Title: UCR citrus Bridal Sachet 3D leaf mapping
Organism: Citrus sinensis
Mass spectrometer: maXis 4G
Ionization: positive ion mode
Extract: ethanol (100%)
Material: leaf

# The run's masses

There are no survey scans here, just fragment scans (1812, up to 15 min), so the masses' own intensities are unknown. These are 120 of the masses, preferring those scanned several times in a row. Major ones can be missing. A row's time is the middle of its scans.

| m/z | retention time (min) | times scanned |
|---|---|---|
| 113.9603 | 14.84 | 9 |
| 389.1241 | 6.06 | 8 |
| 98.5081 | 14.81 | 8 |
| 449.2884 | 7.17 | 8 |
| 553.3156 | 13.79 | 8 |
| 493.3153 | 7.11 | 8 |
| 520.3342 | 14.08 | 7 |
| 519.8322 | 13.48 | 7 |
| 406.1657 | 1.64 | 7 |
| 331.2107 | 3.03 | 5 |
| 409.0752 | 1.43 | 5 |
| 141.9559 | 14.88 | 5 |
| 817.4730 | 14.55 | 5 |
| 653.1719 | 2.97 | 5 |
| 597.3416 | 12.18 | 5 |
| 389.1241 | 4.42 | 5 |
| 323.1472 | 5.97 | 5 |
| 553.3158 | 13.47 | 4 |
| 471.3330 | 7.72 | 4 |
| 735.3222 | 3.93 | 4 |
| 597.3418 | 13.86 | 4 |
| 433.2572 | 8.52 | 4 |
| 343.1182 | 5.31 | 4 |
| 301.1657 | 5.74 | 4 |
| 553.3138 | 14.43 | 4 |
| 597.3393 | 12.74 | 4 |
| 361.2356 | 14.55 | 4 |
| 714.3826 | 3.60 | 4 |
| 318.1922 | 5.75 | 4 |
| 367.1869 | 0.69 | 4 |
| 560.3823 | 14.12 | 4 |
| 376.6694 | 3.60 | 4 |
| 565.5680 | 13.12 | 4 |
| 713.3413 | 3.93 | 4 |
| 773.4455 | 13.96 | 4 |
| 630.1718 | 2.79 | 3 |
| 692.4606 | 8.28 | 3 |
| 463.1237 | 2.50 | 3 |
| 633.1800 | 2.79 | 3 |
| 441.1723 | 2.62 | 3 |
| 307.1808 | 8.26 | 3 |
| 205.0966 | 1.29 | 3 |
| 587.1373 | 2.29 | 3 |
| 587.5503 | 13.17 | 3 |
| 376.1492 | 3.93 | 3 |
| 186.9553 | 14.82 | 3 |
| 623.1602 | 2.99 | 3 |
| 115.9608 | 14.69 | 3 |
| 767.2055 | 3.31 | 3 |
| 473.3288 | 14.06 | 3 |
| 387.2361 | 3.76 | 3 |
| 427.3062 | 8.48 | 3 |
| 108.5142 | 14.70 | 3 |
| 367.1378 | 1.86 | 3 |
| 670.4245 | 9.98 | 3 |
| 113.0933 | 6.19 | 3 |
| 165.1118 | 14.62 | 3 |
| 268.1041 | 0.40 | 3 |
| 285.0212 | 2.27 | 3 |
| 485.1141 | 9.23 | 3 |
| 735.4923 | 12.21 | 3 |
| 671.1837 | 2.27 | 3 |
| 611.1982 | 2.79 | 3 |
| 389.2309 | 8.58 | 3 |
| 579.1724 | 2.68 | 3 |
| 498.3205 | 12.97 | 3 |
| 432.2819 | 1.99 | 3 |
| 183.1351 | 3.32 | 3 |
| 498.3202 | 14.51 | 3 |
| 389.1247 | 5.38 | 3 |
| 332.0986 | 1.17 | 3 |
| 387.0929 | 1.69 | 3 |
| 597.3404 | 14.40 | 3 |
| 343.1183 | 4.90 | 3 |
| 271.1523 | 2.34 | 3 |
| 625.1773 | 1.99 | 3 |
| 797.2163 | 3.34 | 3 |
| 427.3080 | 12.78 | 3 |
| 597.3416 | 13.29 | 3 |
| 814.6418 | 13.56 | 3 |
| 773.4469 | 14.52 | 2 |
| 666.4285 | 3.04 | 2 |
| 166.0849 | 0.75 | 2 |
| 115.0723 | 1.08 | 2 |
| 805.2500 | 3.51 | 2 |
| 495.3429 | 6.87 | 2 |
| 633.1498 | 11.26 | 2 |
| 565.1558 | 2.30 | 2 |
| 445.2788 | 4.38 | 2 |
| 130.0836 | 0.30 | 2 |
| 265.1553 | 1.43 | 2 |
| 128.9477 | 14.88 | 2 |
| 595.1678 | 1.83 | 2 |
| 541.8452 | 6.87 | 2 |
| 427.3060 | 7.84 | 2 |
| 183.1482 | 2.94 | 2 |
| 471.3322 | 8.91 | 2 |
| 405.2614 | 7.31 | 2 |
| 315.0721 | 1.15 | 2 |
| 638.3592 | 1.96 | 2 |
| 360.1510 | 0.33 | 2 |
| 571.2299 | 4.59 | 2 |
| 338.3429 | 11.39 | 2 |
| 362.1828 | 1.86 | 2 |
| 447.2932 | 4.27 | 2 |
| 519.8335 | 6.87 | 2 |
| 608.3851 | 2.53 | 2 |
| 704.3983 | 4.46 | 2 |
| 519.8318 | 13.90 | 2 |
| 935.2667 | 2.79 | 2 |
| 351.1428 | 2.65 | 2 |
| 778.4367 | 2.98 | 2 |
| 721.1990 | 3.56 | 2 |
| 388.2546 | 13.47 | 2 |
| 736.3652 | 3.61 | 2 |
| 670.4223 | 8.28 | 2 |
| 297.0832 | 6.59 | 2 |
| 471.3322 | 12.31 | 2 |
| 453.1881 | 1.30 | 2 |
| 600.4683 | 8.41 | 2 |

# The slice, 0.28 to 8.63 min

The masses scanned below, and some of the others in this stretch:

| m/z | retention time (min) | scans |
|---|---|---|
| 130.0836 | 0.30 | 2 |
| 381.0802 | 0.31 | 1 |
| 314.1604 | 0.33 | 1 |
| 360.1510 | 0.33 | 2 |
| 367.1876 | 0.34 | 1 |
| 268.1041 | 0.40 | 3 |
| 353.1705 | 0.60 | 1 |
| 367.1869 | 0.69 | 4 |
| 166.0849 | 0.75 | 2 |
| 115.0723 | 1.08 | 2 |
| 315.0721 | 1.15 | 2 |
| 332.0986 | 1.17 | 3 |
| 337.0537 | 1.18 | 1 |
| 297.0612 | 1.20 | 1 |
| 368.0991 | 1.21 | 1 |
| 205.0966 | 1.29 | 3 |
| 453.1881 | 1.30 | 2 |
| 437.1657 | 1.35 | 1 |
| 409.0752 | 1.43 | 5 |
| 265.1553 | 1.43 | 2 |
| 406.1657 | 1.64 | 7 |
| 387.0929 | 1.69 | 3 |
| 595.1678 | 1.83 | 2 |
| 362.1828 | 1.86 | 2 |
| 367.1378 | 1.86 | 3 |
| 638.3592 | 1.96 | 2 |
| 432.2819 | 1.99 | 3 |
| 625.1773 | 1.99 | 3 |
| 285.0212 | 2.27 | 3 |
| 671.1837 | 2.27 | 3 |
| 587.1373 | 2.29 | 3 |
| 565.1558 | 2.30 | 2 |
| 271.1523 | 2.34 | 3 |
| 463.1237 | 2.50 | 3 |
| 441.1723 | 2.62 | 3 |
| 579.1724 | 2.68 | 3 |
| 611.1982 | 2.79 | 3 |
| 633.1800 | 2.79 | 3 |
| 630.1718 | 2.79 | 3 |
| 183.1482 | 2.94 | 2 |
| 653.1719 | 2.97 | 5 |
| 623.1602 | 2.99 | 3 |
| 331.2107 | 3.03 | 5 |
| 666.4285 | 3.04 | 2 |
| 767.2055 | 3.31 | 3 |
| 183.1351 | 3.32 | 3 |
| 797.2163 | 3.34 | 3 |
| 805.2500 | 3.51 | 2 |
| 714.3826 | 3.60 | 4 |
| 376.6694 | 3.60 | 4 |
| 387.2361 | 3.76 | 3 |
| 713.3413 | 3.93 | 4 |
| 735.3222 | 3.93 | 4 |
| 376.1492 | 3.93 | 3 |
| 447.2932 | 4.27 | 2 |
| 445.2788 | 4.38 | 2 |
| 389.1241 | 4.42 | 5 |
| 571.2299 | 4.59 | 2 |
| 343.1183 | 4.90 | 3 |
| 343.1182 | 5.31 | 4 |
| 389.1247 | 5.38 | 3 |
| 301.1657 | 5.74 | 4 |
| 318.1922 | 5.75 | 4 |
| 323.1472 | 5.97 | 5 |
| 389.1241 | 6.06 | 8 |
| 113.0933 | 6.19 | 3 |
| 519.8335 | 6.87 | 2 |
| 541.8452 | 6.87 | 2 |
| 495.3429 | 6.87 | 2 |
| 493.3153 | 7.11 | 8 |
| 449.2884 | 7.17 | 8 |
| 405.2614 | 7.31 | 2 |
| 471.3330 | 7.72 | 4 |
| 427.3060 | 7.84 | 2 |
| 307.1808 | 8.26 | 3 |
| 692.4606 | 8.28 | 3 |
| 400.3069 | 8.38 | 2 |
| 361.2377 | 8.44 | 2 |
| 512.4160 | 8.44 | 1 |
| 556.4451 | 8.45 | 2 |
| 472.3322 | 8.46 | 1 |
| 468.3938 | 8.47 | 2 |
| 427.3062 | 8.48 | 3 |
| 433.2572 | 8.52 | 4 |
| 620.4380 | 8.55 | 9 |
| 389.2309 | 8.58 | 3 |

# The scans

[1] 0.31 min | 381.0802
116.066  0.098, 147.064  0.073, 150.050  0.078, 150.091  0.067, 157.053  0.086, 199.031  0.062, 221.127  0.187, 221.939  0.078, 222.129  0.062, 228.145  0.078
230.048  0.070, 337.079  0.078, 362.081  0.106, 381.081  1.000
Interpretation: Ion formula probably C12H22KO11+. Another ion of the same compound would help confirm this.

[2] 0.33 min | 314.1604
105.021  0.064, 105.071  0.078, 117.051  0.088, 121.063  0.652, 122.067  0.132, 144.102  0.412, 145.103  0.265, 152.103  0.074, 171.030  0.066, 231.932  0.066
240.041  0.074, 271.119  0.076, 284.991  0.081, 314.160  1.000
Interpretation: Likely formula C15H23NO6 ([M+H]+, ion C15H24NO6+). A better scan would help confirm this.
Ranked candidates for C15H23NO6 [M+H]+: CNCCc1ccc(OC2OC(CO)C(O)C(O)C2O)cc1 (in silico): 17% | not listed: 83%
Assigned peaks: m/z 105.071 C8H9+ | m/z 121.063 C8H9O+ | m/z 144.102 C7H14NO2+ | m/z 271.119 C13H19O6+ | m/z 314.160 C15H24NO6+ precursor

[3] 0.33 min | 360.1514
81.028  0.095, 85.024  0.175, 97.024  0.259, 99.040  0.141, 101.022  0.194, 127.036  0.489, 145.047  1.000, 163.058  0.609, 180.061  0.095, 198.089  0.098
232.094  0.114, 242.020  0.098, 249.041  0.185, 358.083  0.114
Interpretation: Composition C12H26NO11+; not identified further. Some main peaks are unassigned, so the spectrum may be mixed.

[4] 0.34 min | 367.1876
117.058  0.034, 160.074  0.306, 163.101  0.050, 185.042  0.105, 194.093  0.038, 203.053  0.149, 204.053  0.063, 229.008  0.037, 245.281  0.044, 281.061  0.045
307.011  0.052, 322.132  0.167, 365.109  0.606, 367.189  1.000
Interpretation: Composition C18H27N2O6+; not identified further. A better scan would help confirm this.

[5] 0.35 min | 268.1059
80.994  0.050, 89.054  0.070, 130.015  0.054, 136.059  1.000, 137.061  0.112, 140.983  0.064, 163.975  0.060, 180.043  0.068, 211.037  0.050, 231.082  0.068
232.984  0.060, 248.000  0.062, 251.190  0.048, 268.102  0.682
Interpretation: Likely formula C10H13N5O4 ([M+H]+, ion C10H14N5O4+). A better scan would help confirm this.
Ranked candidates for C10H13N5O4 [M+H]+: Adenosine, Nc1ncnc2c1ncn2C1OC(CO)C(O)C1O: 19% | not listed: 81%
Assigned peaks: m/z 136.059 C4H10NO4+ | m/z 268.102 C10H14N5O4+ precursor

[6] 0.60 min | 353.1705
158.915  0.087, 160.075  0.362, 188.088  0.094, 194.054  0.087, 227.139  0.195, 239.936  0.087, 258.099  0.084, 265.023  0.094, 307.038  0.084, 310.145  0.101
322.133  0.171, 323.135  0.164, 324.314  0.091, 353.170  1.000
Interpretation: Ion formula probably C17H25N2O6+. A better scan would help confirm this.

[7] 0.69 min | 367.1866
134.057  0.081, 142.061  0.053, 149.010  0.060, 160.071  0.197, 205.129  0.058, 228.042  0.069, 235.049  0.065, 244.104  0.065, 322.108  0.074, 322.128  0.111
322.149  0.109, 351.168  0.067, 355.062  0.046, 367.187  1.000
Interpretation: Likely formula C18H26N2O6 ([M+H]+, ion C18H27N2O6+). A better scan would help confirm this.
Ranked candidates for C18H26N2O6 [M+H]+: CN(C)CCc1c[nH]c2ccc(OC3OC(CO)C(O)C(O)C3O)cc12: 48% | CN(C)CCc1c[nH]c2cc(OC3OC(CO)C(O)C(O)C3O)ccc12: 17% | not listed: 35%
Assigned peaks: m/z 322.128 C16H20NO6+ | m/z 367.187 C18H27N2O6+ precursor

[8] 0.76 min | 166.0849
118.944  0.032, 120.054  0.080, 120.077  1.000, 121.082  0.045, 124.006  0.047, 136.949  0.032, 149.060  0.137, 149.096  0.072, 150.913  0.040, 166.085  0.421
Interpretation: Ion formula probably C9H12NO2+. A better scan would help confirm this.

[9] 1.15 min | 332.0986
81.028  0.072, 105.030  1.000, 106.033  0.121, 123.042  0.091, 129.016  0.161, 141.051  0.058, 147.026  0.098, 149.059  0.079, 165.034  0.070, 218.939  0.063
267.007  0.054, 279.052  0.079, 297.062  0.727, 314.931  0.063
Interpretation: Composition C13H18NO9+; not identified further. A better scan would help confirm this. Some main peaks are unassigned, so the spectrum may be mixed.

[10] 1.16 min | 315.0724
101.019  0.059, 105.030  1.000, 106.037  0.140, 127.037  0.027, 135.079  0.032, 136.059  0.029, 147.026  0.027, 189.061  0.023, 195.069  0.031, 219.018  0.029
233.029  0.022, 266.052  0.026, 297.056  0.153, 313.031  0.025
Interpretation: Ion formula probably C13H15O9+. Another ion of the same compound would help confirm this. Some main peaks are unassigned, so the spectrum may be mixed.

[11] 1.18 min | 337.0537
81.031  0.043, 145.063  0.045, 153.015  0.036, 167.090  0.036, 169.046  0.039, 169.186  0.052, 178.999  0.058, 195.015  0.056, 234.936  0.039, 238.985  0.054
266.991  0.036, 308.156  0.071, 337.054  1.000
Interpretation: Composition C13H14NaO9+; not identified further. Another ion of the same compound would help confirm this.

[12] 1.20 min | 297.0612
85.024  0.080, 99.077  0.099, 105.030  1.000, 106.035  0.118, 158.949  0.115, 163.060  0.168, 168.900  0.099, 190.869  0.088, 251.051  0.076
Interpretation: Ion formula probably C13H13O8+. A better scan would help confirm this. Some main peaks are unassigned, so the spectrum may be mixed.

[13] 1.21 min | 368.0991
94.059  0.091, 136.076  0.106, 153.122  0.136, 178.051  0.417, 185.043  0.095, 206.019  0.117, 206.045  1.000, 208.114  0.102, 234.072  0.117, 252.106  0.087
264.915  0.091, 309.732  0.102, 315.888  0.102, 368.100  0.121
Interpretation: Likely formula C16H17NO9 ([M+H]+, ion C16H18NO9+). A better scan would help confirm this.
Ranked candidates for C16H17NO9 [M+H]+: Xanthurenate-8-O-glucoside, O=C(O)c1cc(O)c2cccc(OC3OC(CO)C(O)C(O)C3O)c2n1: 17% | O=C(O)c1cc(OC2OC(CO)C(O)C(O)C2O)c2cccc(O)c2n1: 3% | not listed: 80%
Assigned peaks: m/z 136.076 C8H10NO+ | m/z 185.043 C8H9O5+ | m/z 206.045 C10H8NO4+ | m/z 368.100 C16H18NO9+ precursor

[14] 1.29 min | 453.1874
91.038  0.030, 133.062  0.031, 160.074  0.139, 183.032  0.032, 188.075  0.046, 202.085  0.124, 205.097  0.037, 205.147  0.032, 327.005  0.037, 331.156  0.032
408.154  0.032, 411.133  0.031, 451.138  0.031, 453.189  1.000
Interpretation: Likely formula C21H28N2O9 ([M+H]+, ion C21H29N2O9+). A better scan would help confirm this.
Ranked candidates for C21H28N2O9 [M+H]+: CN(C)CCc1c[nH]c2ccc(OC3OC(COC(=O)CC(=O)O)C(O)C(O)C3O)cc12 (in silico): 10% | CN(C)CCc1c[nH]c2cccc(OC3OC(COC(=O)CC(=O)O)C(O)C(O)C3O)c12 (in silico): 5% | not listed: 85%
Assigned peaks: m/z 91.038 C3H7O3+ | m/z 160.074 C10H10NO+ | m/z 202.085 C12H12NO2+ | m/z 205.097 C11H13N2O2+ | m/z 453.189 C21H29N2O9+ precursor

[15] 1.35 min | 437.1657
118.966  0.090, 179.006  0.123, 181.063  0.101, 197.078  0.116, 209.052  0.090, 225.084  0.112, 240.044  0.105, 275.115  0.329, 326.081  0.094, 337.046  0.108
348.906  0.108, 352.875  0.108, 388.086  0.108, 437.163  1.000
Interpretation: Ion formula probably C16H30NaO12+. Another ion of the same compound would help confirm this.

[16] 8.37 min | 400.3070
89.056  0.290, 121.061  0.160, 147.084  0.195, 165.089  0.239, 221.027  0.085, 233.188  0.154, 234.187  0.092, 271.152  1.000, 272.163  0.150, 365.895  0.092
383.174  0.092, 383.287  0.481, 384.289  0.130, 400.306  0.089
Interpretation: Ion formula probably C22H42NO5+.

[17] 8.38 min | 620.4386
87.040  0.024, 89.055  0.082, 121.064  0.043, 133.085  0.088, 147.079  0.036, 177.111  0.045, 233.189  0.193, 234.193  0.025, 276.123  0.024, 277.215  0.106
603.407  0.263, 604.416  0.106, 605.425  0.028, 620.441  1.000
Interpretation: Tentatively Igepal CA, CC(C)(C)CC(C)(C)c1ccc(OCCOCCOCCOCCOCCOCCOCCOCCOCCO)cc1 (C32H58O10, [M+NH4]+).
Ranked candidates for C32H58O10 [M+NH4]+: Igepal CA, CC(C)(C)CC(C)(C)c1ccc(OCCOCCOCCOCCOCCOCCOCCOCCOCCO)cc1: 57% | CCCCCCCCc1ccc(OCCOCCOCCOCCOCCOCCOCCOCCOCCO)cc1: 13% | not listed: 30%
Assigned peaks: m/z 121.064 C8H9O+ | m/z 147.079 C10H11O+ | m/z 177.111 C8H17O4+ | m/z 233.189 C16H25O+ | m/z 276.123 C15H18NO4+ | m/z 277.215 C18H29O2+ | m/z 603.407 C32H59O10+ | m/z 620.441 C32H62NO10+ precursor

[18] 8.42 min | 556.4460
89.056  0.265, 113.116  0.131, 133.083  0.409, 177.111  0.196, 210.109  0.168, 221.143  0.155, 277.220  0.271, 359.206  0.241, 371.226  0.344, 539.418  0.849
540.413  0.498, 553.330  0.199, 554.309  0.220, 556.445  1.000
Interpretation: Ion formula probably C28H62NO9+. A better scan would help confirm this.

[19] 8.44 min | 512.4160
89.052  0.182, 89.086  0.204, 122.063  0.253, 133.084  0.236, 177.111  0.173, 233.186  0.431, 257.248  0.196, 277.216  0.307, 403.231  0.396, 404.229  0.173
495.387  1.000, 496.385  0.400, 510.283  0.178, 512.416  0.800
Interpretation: Ion formula probably C26H58NO8+. A better scan would help confirm this.

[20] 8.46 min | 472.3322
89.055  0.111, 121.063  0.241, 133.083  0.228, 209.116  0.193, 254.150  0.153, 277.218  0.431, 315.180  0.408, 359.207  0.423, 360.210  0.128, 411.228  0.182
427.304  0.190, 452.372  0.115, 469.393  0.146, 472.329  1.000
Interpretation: Ion formula probably C26H47O7+. The selected precursor is its M+1 isotope peak.

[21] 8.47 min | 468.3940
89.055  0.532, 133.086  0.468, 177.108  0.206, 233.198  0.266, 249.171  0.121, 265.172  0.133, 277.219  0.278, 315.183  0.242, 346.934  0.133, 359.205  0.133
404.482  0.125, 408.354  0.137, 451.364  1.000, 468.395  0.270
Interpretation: Ion formula probably C24H54NO7+. A better scan would help confirm this. Some main peaks are unassigned, so the spectrum may be mixed.

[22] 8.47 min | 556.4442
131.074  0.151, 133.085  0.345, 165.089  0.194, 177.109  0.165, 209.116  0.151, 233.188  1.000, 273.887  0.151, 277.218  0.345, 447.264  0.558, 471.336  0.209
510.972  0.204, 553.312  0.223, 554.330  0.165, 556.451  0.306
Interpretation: Ion formula probably C28H62NO9+. A better scan would help confirm this.

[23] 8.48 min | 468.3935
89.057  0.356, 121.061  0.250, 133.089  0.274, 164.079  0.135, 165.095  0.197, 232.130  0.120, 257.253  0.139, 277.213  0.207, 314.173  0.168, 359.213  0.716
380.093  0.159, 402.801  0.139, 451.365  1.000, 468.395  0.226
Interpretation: Ion formula probably C24H54NO7+. A better scan would help confirm this. Some main peaks are unassigned, so the spectrum may be mixed.

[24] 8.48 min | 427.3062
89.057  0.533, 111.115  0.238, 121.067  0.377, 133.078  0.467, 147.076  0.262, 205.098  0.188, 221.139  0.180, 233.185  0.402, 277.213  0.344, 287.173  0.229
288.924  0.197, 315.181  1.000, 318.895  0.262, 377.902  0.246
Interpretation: Ion formula probably C24H43O6+. Another ion of the same compound would help confirm this. Some main peaks are unassigned, so the spectrum may be mixed.

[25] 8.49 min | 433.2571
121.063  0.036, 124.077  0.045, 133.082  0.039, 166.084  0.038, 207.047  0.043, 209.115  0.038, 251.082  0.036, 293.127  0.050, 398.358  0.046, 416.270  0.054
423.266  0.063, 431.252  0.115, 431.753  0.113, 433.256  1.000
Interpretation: Composition C23H38NaO6+; not identified further. Another ion of the same compound would help confirm this.

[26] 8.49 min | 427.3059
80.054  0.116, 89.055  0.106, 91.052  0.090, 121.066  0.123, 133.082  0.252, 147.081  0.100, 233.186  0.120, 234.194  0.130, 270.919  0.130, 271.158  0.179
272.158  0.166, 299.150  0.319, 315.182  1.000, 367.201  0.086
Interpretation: Ion formula probably C24H43O6+. Another ion of the same compound would help confirm this.
Assigned peaks: m/z 91.052 C7H7+ | m/z 147.081 C10H11O+ | m/z 299.150 C15H23O6+ | m/z 315.182 C16H27O6+

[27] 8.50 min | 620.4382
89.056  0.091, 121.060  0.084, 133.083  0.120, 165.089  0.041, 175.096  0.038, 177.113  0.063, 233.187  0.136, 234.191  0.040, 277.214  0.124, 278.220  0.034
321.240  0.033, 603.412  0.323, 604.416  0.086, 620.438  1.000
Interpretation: Tentatively Igepal CA, CC(C)(C)CC(C)(C)c1ccc(OCCOCCOCCOCCOCCOCCOCCOCCOCCO)cc1 (C32H58O10, [M+NH4]+).
Ranked candidates for C32H58O10 [M+NH4]+: Igepal CA, CC(C)(C)CC(C)(C)c1ccc(OCCOCCOCCOCCOCCOCCOCCOCCOCCO)cc1: 57% | CCCCCCCCc1ccc(OCCOCCOCCOCCOCCOCCOCCOCCOCCO)cc1: 13% | not listed: 30%
Assigned peaks: m/z 165.089 C10H13O2+ | m/z 175.096 C8H15O4+ | m/z 177.113 C8H17O4+ | m/z 233.187 C16H25O+ | m/z 277.214 C18H29O2+ | m/z 321.240 C20H33O3+ | m/z 603.412 C32H59O10+ | m/z 620.438 C32H62NO10+ precursor

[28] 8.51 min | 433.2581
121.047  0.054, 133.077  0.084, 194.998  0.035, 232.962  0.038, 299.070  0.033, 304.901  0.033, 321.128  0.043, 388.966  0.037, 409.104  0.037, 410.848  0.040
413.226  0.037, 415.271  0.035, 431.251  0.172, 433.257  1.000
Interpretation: Ion formula probably C23H38NaO6+. Another ion of the same compound would help confirm this.

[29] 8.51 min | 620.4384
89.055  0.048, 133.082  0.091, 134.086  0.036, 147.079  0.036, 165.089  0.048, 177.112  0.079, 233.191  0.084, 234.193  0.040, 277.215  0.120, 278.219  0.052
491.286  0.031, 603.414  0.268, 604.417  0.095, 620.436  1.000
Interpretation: Tentatively Igepal CA, CC(C)(C)CC(C)(C)c1ccc(OCCOCCOCCOCCOCCOCCOCCOCCOCCO)cc1 (C32H58O10, [M+NH4]+). Class: Benzene and substituted derivatives.
Ranked candidates for C32H58O10 [M+NH4]+: Igepal CA, CC(C)(C)CC(C)(C)c1ccc(OCCOCCOCCOCCOCCOCCOCCOCCOCCO)cc1: 57% | CCCCCCCCc1ccc(OCCOCCOCCOCCOCCOCCOCCOCCOCCO)cc1: 13% | not listed: 30%
Assigned peaks: m/z 147.079 C10H11O+ | m/z 177.112 C8H17O4+ | m/z 233.191 C16H25O+ | m/z 277.215 C18H29O2+ | m/z 491.286 C24H43O10+ | m/z 603.414 C32H59O10+ | m/z 620.436 C32H62NO10+ precursor

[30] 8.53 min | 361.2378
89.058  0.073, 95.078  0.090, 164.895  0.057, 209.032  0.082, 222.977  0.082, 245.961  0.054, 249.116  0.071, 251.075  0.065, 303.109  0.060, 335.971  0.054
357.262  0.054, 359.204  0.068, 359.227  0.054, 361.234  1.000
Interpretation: Ion formula probably C20H34NaO4+. A better scan would help confirm this.

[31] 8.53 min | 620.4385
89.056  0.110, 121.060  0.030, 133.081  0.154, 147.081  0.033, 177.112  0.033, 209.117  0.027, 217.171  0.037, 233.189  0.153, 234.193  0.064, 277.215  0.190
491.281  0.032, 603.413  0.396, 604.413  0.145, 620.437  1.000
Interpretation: Tentatively Igepal CA, CC(C)(C)CC(C)(C)c1ccc(OCCOCCOCCOCCOCCOCCOCCOCCOCCO)cc1 (C32H58O10, [M+NH4]+).
Ranked candidates for C32H58O10 [M+NH4]+: Igepal CA, CC(C)(C)CC(C)(C)c1ccc(OCCOCCOCCOCCOCCOCCOCCOCCOCCO)cc1: 58% | CCCCCCCCc1ccc(OCCOCCOCCOCCOCCOCCOCCOCCOCCO)cc1: 13% | not listed: 29%
Assigned peaks: m/z 147.081 C10H11O+ | m/z 177.112 C8H17O4+ | m/z 209.117 C12H17O3+ | m/z 233.189 C16H25O+ | m/z 277.215 C18H29O2+ | m/z 491.281 C24H43O10+ | m/z 603.413 C32H59O10+ | m/z 620.437 C32H62NO10+ precursor

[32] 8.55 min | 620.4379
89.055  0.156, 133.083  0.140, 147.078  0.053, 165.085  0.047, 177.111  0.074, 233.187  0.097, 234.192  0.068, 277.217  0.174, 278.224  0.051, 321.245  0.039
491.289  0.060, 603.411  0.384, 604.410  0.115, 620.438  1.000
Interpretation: Tentatively Igepal CA, CC(C)(C)CC(C)(C)c1ccc(OCCOCCOCCOCCOCCOCCOCCOCCOCCO)cc1 (C32H58O10, [M+NH4]+).
Ranked candidates for C32H58O10 [M+NH4]+: Igepal CA, CC(C)(C)CC(C)(C)c1ccc(OCCOCCOCCOCCOCCOCCOCCOCCOCCO)cc1: 58% | CCCCCCCCc1ccc(OCCOCCOCCOCCOCCOCCOCCOCCOCCO)cc1: 13% | not listed: 29%
Assigned peaks: m/z 177.111 C8H17O4+ | m/z 277.217 C18H29O2+ | m/z 603.411 C32H59O10+ | m/z 620.438 C32H62NO10+ precursor

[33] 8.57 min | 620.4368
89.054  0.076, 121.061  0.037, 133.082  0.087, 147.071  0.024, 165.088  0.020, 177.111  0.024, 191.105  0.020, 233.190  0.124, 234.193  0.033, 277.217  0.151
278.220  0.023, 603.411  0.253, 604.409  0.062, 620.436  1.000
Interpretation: Tentatively Igepal CA, CC(C)(C)CC(C)(C)c1ccc(OCCOCCOCCOCCOCCOCCOCCOCCOCCO)cc1 (C32H58O10, [M+NH4]+). Class: Benzene and substituted derivatives.
Ranked candidates for C32H58O10 [M+NH4]+: Igepal CA, CC(C)(C)CC(C)(C)c1ccc(OCCOCCOCCOCCOCCOCCOCCOCCOCCO)cc1: 56% | CCCCCCCCc1ccc(OCCOCCOCCOCCOCCOCCOCCOCCOCCO)cc1: 13% | not listed: 31%
Assigned peaks: m/z 177.111 C8H17O4+ | m/z 191.105 C12H15O2+ | m/z 233.190 C16H25O+ | m/z 277.217 C18H29O2+ | m/z 603.411 C32H59O10+ | m/z 620.436 C32H62NO10+ precursor

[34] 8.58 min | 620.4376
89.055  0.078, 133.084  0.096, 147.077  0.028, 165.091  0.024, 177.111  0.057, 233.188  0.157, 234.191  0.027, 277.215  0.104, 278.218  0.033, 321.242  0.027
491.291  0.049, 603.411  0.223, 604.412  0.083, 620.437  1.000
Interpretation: Tentatively Igepal CA, CC(C)(C)CC(C)(C)c1ccc(OCCOCCOCCOCCOCCOCCOCCOCCOCCO)cc1 (C32H58O10, [M+NH4]+). Class: Benzene and substituted derivatives.
Ranked candidates for C32H58O10 [M+NH4]+: Igepal CA, CC(C)(C)CC(C)(C)c1ccc(OCCOCCOCCOCCOCCOCCOCCOCCOCCO)cc1: 58% | CCCCCCCCc1ccc(OCCOCCOCCOCCOCCOCCOCCOCCOCCO)cc1: 13% | not listed: 29%
Assigned peaks: m/z 165.091 C10H13O2+ | m/z 177.111 C8H17O4+ | m/z 233.188 C16H25O+ | m/z 277.215 C18H29O2+ | m/z 321.242 C20H33O3+ | m/z 603.411 C32H59O10+ | m/z 620.437 C32H62NO10+ precursor

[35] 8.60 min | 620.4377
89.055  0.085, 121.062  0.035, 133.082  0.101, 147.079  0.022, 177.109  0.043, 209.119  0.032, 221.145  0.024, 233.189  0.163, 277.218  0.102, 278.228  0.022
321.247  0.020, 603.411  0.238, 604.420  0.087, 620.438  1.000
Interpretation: Tentatively Igepal CA, CC(C)(C)CC(C)(C)c1ccc(OCCOCCOCCOCCOCCOCCOCCOCCOCCO)cc1 (C32H58O10, [M+NH4]+). Class: Benzene and substituted derivatives.
Ranked candidates for C32H58O10 [M+NH4]+: Igepal CA, CC(C)(C)CC(C)(C)c1ccc(OCCOCCOCCOCCOCCOCCOCCOCCOCCO)cc1: 56% | CCCCCCCCc1ccc(OCCOCCOCCOCCOCCOCCOCCOCCOCCO)cc1: 13% | not listed: 31%
Assigned peaks: m/z 147.079 C10H11O+ | m/z 233.189 C16H25O+ | m/z 603.411 C32H59O10+ | m/z 620.438 C32H62NO10+ precursor

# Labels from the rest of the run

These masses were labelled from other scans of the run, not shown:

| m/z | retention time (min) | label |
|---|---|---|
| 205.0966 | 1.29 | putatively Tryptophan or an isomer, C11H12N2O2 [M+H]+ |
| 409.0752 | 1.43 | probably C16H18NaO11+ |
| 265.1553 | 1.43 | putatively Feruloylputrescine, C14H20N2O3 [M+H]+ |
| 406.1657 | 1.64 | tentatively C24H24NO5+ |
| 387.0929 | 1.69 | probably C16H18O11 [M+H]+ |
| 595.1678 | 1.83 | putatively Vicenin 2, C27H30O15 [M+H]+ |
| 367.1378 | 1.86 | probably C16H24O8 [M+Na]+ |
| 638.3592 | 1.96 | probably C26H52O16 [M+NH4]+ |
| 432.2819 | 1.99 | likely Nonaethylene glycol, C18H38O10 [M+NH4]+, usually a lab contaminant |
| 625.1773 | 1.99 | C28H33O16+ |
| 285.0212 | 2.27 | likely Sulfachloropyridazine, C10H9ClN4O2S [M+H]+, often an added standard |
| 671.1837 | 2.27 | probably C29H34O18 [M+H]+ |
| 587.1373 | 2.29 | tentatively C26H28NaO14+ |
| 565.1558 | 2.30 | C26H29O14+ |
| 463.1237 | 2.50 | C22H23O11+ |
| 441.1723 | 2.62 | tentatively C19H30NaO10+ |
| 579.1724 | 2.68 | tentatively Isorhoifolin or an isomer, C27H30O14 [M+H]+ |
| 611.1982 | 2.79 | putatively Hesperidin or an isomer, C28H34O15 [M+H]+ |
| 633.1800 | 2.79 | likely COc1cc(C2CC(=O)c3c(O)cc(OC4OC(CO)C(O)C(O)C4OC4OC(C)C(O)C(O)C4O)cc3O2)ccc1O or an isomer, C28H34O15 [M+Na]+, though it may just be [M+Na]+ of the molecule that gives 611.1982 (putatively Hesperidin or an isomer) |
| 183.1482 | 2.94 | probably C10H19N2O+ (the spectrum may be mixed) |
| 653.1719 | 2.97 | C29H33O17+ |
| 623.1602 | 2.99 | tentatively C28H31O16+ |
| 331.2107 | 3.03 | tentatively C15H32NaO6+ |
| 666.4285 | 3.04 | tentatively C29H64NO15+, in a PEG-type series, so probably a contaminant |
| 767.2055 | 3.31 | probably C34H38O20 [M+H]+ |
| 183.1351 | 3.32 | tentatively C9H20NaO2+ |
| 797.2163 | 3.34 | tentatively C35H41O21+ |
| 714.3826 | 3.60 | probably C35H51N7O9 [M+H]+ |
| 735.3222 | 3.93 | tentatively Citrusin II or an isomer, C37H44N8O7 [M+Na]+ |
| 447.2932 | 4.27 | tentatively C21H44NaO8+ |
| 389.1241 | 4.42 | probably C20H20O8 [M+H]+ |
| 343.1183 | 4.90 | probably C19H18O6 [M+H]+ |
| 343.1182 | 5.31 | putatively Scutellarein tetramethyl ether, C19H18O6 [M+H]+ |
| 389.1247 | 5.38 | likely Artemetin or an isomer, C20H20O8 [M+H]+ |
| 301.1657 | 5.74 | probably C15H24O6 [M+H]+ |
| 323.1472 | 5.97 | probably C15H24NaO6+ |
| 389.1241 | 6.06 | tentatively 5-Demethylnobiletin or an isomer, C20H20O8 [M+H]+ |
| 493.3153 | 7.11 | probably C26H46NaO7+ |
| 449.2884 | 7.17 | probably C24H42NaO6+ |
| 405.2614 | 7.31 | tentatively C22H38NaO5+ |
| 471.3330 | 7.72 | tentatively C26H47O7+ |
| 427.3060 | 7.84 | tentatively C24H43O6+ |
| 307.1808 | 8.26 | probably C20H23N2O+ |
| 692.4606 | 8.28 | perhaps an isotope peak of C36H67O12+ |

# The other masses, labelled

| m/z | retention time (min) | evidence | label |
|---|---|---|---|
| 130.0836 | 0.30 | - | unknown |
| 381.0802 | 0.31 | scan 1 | tentatively C12H22KO11+ |
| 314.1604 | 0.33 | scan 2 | probably C15H23NO6 [M+H]+ |
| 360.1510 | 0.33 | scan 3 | probably C12H26NO11+ (the spectrum may be mixed) |
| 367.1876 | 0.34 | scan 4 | probably C18H27N2O6+ |
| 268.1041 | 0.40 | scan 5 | probably C10H13N5O4 [M+H]+ |
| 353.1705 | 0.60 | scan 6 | tentatively C17H25N2O6+ |
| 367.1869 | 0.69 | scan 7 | probably C18H26N2O6 [M+H]+ |
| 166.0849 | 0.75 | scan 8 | tentatively C9H12NO2+ |
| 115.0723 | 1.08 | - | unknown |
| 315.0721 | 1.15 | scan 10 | tentatively C13H15O9+ (the spectrum may be mixed) |
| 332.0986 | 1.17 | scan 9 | probably C13H18NO9+ (the spectrum may be mixed) |
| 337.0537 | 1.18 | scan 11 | probably C13H14NaO9+ |
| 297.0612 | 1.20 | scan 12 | tentatively C13H13O8+ (the spectrum may be mixed) |
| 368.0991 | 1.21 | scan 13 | probably C16H17NO9 [M+H]+ |
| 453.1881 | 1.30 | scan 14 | probably C21H28N2O9 [M+H]+ |
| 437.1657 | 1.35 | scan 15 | tentatively C16H30NaO12+ |
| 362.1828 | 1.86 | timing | probably [M+NH4]+ of the molecule that gives 367.1378 (C16H24O8) |
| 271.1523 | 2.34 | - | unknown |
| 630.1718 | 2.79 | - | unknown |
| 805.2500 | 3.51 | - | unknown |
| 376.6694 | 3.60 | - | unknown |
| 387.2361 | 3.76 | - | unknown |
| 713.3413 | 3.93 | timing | probably [M+H]+ of the molecule that gives 735.3222 (tentatively Citrusin II or an isomer) |
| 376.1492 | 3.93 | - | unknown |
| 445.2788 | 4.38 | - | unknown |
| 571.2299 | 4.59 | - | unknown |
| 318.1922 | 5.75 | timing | probably [M+NH4]+ of the molecule that gives 301.1657 (C15H24O6) |
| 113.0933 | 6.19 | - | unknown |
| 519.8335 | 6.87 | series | probably a PEG-type polymer or detergent, in a series 44.026 Da apart in neutral mass |
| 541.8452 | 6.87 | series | probably a PEG-type polymer or detergent, in a series 44.026 Da apart in neutral mass |
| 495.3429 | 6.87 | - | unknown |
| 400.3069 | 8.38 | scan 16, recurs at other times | tentatively C22H42NO5+ (perhaps background, or a peak's tail) |
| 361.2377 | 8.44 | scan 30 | tentatively C20H34NaO4+ |
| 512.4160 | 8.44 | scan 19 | tentatively C26H58NO8+ |
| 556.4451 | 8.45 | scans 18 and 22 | tentatively C28H62NO9+ |
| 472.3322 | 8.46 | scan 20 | perhaps an isotope peak of C26H47O7+ |
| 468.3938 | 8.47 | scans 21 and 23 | tentatively C24H54NO7+ (the spectrum may be mixed) |
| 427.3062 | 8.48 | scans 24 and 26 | tentatively C24H43O6+ (the spectrum may be mixed) |
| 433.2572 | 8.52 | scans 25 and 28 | probably C23H38NaO6+ |
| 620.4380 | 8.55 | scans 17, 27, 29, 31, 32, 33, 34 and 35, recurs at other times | tentatively Igepal CA, C32H58O10 [M+NH4]+, usually a lab contaminant (perhaps background, or a peak's tail) |
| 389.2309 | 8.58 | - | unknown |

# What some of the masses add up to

- At 1.86 min, 2 masses probably come from one molecule, C16H24O8: 367.1378 [M+Na]+ and 362.1828 [M+NH4]+.
- At 3.93 min, 2 masses probably come from one molecule, tentatively Citrusin II or an isomer (C37H44N8O7): 735.3222 [M+Na]+ and 713.3413 [M+H]+.
- At 5.74 min, 2 masses probably come from one molecule, C15H24O6: 301.1657 [M+H]+ and 318.1922 [M+NH4]+.